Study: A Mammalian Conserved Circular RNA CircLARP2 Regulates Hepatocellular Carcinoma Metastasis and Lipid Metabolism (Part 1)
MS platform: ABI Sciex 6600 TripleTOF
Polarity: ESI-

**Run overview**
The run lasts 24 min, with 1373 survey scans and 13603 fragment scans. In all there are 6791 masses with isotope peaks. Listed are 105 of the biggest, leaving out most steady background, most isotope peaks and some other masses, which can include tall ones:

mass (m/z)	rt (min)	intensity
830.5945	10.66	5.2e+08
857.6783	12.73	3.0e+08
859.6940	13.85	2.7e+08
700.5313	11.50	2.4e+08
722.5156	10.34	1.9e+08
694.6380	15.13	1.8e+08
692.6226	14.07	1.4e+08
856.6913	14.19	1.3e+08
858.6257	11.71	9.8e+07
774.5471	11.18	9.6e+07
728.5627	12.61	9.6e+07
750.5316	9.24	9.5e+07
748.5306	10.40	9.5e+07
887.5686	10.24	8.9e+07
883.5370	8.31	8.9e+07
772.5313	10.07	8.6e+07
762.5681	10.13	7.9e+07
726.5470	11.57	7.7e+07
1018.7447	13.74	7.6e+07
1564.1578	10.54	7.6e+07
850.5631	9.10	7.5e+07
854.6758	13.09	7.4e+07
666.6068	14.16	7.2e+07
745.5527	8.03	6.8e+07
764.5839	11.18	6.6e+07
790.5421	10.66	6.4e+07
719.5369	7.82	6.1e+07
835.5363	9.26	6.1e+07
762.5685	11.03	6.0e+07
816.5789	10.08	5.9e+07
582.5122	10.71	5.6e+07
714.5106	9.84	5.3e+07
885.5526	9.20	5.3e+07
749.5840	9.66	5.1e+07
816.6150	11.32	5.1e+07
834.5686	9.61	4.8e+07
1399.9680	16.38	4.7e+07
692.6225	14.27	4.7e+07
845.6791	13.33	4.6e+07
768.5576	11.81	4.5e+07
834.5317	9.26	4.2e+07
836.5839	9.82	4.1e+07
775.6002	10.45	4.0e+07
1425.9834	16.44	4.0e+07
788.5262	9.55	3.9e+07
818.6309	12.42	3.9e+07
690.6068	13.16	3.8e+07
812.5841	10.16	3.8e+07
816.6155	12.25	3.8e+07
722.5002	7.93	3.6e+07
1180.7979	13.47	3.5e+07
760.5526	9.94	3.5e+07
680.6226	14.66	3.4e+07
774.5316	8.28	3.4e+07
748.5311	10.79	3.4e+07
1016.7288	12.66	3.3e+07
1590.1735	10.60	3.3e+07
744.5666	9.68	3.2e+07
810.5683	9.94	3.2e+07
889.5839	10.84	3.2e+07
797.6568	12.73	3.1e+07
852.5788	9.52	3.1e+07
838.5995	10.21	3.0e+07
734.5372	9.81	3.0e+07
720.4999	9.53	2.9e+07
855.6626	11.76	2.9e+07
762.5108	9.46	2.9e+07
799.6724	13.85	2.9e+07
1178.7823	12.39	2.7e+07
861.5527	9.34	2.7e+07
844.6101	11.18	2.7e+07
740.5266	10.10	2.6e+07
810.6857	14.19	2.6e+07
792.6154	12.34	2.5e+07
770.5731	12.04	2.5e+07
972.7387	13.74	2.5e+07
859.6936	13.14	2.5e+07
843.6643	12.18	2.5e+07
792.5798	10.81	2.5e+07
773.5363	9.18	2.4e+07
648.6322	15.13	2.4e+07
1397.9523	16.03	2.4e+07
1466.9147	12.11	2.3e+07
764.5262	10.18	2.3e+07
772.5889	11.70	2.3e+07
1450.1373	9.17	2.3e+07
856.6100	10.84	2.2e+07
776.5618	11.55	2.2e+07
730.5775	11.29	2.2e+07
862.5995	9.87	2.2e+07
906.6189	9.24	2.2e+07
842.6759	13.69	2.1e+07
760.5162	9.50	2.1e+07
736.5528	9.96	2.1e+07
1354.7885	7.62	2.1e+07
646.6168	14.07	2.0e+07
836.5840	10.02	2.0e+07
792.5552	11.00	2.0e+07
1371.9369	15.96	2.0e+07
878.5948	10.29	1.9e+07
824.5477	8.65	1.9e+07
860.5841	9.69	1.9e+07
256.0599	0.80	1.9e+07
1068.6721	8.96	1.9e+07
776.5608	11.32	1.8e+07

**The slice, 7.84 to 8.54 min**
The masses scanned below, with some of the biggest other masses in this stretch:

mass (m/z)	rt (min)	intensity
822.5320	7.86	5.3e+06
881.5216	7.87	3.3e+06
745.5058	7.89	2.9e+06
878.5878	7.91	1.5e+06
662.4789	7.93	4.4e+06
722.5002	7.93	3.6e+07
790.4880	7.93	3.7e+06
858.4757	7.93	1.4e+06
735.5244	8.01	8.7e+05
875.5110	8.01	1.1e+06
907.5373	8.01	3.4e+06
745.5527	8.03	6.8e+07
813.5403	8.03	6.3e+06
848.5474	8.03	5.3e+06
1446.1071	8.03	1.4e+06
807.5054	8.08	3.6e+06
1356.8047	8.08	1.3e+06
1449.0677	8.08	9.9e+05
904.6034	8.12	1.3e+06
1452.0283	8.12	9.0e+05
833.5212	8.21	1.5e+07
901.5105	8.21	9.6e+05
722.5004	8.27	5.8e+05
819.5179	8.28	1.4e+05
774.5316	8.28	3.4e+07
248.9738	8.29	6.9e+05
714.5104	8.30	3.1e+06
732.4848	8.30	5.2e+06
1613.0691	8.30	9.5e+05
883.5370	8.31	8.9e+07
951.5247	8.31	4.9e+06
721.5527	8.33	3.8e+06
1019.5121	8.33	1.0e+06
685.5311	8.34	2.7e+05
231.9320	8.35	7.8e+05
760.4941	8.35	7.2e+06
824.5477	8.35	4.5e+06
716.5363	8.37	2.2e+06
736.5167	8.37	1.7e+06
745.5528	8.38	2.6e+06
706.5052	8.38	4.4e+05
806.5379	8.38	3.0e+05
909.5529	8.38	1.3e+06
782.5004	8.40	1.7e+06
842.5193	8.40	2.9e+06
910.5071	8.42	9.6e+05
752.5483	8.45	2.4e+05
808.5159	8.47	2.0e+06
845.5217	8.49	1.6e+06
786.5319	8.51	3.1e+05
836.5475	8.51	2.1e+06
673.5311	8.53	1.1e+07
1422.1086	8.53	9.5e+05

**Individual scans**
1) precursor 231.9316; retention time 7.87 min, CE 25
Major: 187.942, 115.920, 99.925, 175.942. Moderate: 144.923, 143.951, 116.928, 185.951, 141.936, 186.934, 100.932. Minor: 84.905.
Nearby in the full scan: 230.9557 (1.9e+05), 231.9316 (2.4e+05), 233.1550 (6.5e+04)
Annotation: Likely inorganic or metal-containing ion. (p = 0.80)

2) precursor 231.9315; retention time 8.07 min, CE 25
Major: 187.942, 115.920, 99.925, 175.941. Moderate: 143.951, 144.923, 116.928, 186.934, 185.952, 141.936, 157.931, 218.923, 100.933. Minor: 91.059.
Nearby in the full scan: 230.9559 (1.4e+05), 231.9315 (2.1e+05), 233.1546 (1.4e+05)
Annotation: Likely inorganic or metal-containing ion. (p = 0.80)

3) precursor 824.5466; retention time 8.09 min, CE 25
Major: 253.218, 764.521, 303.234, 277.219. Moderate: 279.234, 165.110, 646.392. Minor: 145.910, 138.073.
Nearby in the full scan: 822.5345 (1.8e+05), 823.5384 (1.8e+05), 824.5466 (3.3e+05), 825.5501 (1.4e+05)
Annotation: C45H79NO10P-; most likely C44H78NO8P as [M+HCOO]-. No structure assigned. (p = 0.95).
Peak assignments:
303.234 C20H31O2-
279.234 C18H31O2-
277.219 C18H29O2-
253.218 C16H29O2-

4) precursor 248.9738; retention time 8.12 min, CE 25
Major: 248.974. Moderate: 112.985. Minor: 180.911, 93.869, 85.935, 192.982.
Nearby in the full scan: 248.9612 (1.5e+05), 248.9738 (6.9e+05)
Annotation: Likely inorganic or metal-containing ion. (p = 0.65)

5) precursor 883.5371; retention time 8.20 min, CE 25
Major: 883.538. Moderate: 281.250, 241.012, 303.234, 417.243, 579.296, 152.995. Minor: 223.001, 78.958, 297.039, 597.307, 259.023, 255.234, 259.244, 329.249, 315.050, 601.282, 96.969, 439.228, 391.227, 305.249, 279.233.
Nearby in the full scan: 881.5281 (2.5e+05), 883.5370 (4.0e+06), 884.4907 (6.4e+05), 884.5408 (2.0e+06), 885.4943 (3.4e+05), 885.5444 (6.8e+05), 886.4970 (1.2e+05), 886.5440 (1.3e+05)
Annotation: phosphatidylinositol; PI 18:1_20:4; C47H81O13P; [M-H]-. Chain lengths come from the fragments; sn-positions and double-bond positions are open.
Peak assignments:
883.538 precursor
597.307 C27H50O12P-
579.296 C27H48O11P-
439.228 C23H36O6P-
417.243 C21H38O6P-
315.050 C9H16O10P-
303.234 C20H31O2-
297.039 C9H14O9P-
281.250 C18H33O2-
259.244 C19H31-
259.023 C6H12O9P-
255.234 C16H31O2-
241.012 C6H10O8P-
223.001 C6H8O7P-
152.995 C3H6O5P-
96.969 H2O4P-

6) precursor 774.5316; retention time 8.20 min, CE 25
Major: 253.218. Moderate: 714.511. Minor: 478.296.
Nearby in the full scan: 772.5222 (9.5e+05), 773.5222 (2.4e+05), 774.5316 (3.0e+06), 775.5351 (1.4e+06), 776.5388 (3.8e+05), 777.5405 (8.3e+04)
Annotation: Level 3: PC 16:1_16:1 | C40H76NO8P | [M+HCOO]-. Chain lengths come from the fragments; sn-positions and double-bond positions are open.
Peak assignments:
714.511 C39H73NO8P- loss of C2H4O2
253.218 C16H29O2-

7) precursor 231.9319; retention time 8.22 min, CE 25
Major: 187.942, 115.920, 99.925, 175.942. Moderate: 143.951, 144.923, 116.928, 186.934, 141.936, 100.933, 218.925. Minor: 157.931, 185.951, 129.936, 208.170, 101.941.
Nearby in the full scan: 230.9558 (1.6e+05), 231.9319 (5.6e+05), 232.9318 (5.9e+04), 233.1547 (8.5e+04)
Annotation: Likely inorganic or metal-containing ion. (p = 0.80)

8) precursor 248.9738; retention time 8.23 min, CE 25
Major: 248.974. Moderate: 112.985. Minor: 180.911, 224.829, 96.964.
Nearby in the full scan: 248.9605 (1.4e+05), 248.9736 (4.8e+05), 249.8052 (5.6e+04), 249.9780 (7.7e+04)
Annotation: Likely inorganic or metal-containing ion. (p = 0.65)

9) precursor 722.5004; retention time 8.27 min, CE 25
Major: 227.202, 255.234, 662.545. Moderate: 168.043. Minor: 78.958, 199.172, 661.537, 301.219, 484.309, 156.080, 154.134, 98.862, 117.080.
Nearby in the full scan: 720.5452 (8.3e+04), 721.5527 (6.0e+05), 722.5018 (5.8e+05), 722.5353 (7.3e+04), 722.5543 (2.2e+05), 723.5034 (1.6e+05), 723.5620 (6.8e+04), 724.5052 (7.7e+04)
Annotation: Tentatively the lipid PC 28:0 (C36H72NO8P, [M+HCOO]-). (p = 0.61).
Peak assignments:
255.234 C16H31O2-
227.202 C14H27O2-
168.043 C4H11NO4P-

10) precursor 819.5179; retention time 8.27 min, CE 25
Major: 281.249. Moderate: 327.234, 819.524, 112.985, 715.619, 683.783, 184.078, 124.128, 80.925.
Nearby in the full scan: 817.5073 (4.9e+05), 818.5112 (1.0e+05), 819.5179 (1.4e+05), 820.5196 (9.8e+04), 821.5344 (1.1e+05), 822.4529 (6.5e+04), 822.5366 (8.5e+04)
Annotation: Tentative composition C46H76O10P-.
Peak assignments:
819.524 precursor
327.234 C22H31O2-
281.249 C18H33O2-

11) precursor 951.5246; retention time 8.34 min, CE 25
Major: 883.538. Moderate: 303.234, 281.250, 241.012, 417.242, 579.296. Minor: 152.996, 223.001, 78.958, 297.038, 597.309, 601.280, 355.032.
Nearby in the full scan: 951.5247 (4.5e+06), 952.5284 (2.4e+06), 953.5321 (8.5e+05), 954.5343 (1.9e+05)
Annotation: Comes out with scan 5, and the two masses fit one molecule, C47H81O13P, as [M-H]- there and [M-H+HCOONa]- here. Likely the lipid PI 38:5 (C47H81O13P, [M-H+HCOONa]-). Another ion of the same compound would help confirm this. (p = 0.89).
Peak assignments:
883.538 C47H80O13P- loss of CHNaO2
303.234 C20H31O2-
281.250 C18H33O2-

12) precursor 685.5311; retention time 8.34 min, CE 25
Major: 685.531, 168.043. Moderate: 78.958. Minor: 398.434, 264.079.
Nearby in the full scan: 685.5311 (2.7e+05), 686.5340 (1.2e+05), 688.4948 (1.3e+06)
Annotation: C38H74N2O6P-; most likely C38H75N2O6P as [M-H]-. No structure assigned. (p = 0.77).
Peak assignments:
685.531 precursor
168.043 C4H11NO4P-

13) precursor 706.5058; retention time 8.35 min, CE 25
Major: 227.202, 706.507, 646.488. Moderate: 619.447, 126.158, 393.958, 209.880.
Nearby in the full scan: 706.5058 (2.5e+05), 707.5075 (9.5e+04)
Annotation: Tentative composition C37H73NO9P-. This scan alone may not settle the call.

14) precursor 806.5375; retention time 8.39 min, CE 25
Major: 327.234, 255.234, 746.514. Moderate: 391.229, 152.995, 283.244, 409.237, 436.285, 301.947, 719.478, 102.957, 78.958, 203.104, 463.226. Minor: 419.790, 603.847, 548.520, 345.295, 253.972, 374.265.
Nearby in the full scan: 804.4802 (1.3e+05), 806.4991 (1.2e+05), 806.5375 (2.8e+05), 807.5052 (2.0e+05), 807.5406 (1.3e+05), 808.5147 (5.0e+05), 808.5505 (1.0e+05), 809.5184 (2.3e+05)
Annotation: Tentative composition C45H77NO9P-. Another ion of the same compound would help confirm this. (p = 0.71).
Peak assignments:
746.514 C43H73NO7P- loss of C2H4O2
463.226 C25H36O6P-
436.285 C21H43NO6P-
409.237 C19H38O7P-
391.229 C26H31O3-
327.234 C22H31O2-
283.244 C21H31-
255.234 C16H31O2-
253.972 C5H5NO9P-

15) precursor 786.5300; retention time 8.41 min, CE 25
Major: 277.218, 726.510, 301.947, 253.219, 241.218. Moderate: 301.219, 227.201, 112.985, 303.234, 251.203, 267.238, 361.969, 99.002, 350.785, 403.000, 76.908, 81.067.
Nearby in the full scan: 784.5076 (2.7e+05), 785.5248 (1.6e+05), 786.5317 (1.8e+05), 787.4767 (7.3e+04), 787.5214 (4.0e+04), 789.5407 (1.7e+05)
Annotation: PC 15:0_18:3, C41H76NO8P, [M+HCOO]-; phosphatidylcholine by its class-specific fragments. Chain lengths come from the fragments; sn-positions and double-bond positions are open.
Peak assignments:
726.510 C40H73NO8P- loss of C2H4O2
303.234 C20H31O2-
301.219 C20H29O2-
277.218 C18H29O2-
253.219 C16H29O2-
251.203 C16H27O2-
241.218 C15H29O2-
227.201 C14H27O2-

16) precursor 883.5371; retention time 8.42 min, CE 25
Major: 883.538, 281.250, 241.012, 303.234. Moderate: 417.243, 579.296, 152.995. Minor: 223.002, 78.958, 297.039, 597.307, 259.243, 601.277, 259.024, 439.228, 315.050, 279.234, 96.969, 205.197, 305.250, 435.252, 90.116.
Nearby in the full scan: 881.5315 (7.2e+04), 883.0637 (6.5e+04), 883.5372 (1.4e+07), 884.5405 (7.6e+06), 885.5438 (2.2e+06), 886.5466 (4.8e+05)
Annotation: The fragments point to phosphatidylinositol: PI 18:1_20:4, C47H81O13P, [M-H]-. Chain lengths come from the fragments; sn-positions and double-bond positions are open.
Peak assignments:
883.538 precursor
597.307 C27H50O12P-
579.296 C27H48O11P-
439.228 C30H31O3-
417.243 C21H38O6P-
315.050 C9H16O10P-
303.234 C20H31O2-
297.039 C9H14O9P-
281.250 C18H33O2-
259.243 C19H31-
259.024 C6H12O9P-
241.012 C6H10O8P-
223.002 C6H8O7P-
152.995 C3H6O5P-

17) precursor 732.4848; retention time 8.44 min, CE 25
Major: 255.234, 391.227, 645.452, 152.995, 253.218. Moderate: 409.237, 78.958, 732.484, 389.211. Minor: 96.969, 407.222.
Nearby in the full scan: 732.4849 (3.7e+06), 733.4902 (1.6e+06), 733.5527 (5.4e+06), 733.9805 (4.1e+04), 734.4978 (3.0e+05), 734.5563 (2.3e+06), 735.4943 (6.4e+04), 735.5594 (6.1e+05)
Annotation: phosphatidylserine; PS 16:0_16:1; C38H72NO10P; [M-H]-. Double-bond positions are not determined.
Peak assignments:
732.484 precursor
645.452 C35H66O8P- loss of C3H5NO2
409.237 C19H38O7P-
391.227 C19H36O6P-
389.211 C19H34O6P-
255.234 C16H31O2-
253.218 C16H29O2-
152.995 C3H6O5P-

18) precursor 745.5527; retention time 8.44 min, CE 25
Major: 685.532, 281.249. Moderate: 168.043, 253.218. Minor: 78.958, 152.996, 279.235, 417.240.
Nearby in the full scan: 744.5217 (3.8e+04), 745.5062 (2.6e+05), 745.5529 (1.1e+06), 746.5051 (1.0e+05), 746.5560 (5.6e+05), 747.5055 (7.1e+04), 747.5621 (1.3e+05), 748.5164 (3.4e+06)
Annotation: [M+HCOO]- of SM 34:2;O2, C39H77N2O6P (rule-based lipid annotation).
Peak assignments:
685.532 C38H74N2O6P- loss of C2H4O2
281.249 C18H33O2-
253.218 C16H29O2-
168.043 C4H11NO4P-

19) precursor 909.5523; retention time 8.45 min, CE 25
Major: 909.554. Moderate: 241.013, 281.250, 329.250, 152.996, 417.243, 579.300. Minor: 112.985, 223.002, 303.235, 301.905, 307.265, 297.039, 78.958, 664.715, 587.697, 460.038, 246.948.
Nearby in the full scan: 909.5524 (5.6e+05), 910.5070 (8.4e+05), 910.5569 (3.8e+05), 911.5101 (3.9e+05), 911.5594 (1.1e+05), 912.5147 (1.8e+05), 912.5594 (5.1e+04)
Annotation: Level 3: PI 18:1_22:5 | C49H83O13P | [M-H]-.
Peak assignments:
909.554 precursor
417.243 C21H38O6P-
329.250 C22H33O2-
307.265 C20H35O2-
303.235 C20H31O2-
297.039 C9H14O9P-
281.250 C18H33O2-
241.013 C6H10O8P-
223.002 C6H8O7P-
152.996 C3H6O5P-

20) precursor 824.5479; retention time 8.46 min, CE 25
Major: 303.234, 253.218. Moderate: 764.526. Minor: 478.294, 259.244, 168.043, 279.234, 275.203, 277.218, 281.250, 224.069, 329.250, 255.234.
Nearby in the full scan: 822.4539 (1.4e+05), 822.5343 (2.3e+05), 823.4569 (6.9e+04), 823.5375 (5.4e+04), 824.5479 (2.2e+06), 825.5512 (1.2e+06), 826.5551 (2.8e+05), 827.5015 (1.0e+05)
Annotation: [M+HCOO]- of PC 16:1_20:4, C44H78NO8P (rule-based lipid annotation).
Peak assignments:
764.526 C43H75NO8P- loss of C2H4O2
478.294 C23H45NO7P-
303.234 C20H31O2-
259.244 C19H31-
253.218 C16H29O2-
168.043 C4H11NO4P-

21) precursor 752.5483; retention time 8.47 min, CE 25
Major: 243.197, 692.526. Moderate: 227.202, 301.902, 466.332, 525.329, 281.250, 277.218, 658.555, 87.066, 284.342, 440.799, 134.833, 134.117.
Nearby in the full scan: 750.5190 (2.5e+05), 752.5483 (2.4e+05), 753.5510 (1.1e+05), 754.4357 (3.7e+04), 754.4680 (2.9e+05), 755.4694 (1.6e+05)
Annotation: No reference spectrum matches. Ranked ion formulas (unconfirmed): C39H79NO10P-, score 0.84. Assuming C39H79NO10P-: peaks explained: 692.526 C37H75NO8P-, 466.332 C23H49NO6P-, 281.250 C18H33O2-, 277.218 C18H29O2-, 243.197 C14H27O3-, 227.202 C14H27O2-. Neutral losses: C2H4O2 to 692.526.

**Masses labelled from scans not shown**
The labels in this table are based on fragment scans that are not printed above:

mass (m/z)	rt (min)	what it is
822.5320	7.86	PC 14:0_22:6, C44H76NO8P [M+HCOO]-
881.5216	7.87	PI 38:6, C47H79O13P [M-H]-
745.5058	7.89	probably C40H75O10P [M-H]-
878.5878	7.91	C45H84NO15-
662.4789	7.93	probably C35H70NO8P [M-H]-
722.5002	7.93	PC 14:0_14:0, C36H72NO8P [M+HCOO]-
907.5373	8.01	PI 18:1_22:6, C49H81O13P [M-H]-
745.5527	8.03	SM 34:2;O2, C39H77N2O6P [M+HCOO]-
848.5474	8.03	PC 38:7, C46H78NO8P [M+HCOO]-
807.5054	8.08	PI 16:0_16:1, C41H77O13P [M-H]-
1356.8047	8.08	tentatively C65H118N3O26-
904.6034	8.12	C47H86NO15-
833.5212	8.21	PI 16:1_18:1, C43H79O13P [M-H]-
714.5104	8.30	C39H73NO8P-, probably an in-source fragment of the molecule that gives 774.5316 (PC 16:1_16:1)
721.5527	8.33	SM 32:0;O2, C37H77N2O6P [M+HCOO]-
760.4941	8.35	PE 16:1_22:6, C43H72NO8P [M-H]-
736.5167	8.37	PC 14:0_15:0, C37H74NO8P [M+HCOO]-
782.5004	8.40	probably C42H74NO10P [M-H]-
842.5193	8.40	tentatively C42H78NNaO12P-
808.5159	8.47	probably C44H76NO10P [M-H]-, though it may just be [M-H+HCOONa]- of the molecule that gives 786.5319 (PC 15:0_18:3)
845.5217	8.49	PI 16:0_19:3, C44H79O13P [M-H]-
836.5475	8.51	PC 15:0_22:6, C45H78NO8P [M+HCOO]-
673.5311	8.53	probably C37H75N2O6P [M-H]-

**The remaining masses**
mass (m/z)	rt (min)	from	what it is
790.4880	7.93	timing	probably [M+HCOO+HCOONa]- of the molecule that gives 722.5002 (PC 14:0_14:0)
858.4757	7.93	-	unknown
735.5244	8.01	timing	probably [M+Cl]- of the molecule that gives 745.5527 (SM 34:2;O2)
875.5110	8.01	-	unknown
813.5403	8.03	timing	probably [M+HCOO+HCOONa]- of the molecule that gives 745.5527 (SM 34:2;O2)
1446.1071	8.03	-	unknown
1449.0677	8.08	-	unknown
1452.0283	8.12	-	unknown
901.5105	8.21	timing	probably [M-H+HCOONa]- of the molecule that gives 833.5212 (PI 16:1_18:1)
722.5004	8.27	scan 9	tentatively PC 28:0, C36H72NO8P [M+HCOO]-
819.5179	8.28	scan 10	tentatively C46H76O10P-
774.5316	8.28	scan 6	PC 16:1_16:1, C40H76NO8P [M+HCOO]-
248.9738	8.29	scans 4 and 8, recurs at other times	probably an inorganic or metal-containing ion (perhaps background, or a peak's tail)
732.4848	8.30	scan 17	PS 16:0_16:1, C38H72NO10P [M-H]-
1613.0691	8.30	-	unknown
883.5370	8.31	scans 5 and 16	PI 18:1_20:4, C47H81O13P [M-H]-
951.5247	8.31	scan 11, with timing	probably [M-H+HCOONa]- of the molecule that gives 883.5370 (PI 18:1_20:4)
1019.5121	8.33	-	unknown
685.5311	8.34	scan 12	probably C38H75N2O6P [M-H]-
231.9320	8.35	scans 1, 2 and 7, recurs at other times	probably an inorganic or metal-containing ion (perhaps background, or a peak's tail)
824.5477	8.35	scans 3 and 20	PC 16:1_20:4, C44H78NO8P [M+HCOO]-
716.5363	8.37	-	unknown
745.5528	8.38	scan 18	SM 34:2;O2, C39H77N2O6P [M+HCOO]-
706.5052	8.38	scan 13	tentatively C37H73NO9P-
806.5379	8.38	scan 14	tentatively C45H77NO9P-
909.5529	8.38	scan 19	PI 18:1_22:5, C49H83O13P [M-H]-
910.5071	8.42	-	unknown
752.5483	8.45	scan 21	unknown
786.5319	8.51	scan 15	PC 15:0_18:3, C41H76NO8P [M+HCOO]-
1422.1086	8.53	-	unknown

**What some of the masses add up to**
- At 7.93 min, 2 masses probably come from one molecule, PC 14:0_14:0 (C36H72NO8P): 722.5002 [M+HCOO]- and 790.4880 [M+HCOO+HCOONa]-.
- At 8.03 min, 3 masses probably come from one molecule, SM 34:2;O2 (C39H77N2O6P): 745.5527 [M+HCOO]-, 735.5244 [M+Cl]- and 813.5403 [M+HCOO+HCOONa]-.
- At 8.21 min, 2 masses probably come from one molecule, PI 16:1_18:1 (C43H79O13P): 833.5212 [M-H]- and 901.5105 [M-H+HCOONa]-.
- At 8.28 min, 2 masses probably come from one molecule, PC 16:1_16:1 (C40H76NO8P): 774.5316 [M+HCOO]- and 714.5104 fragment.
- At 8.31 min, 2 masses probably come from one molecule, PI 18:1_20:4 (C47H81O13P): 883.5370 [M-H]- and 951.5247 [M-H+HCOONa]-.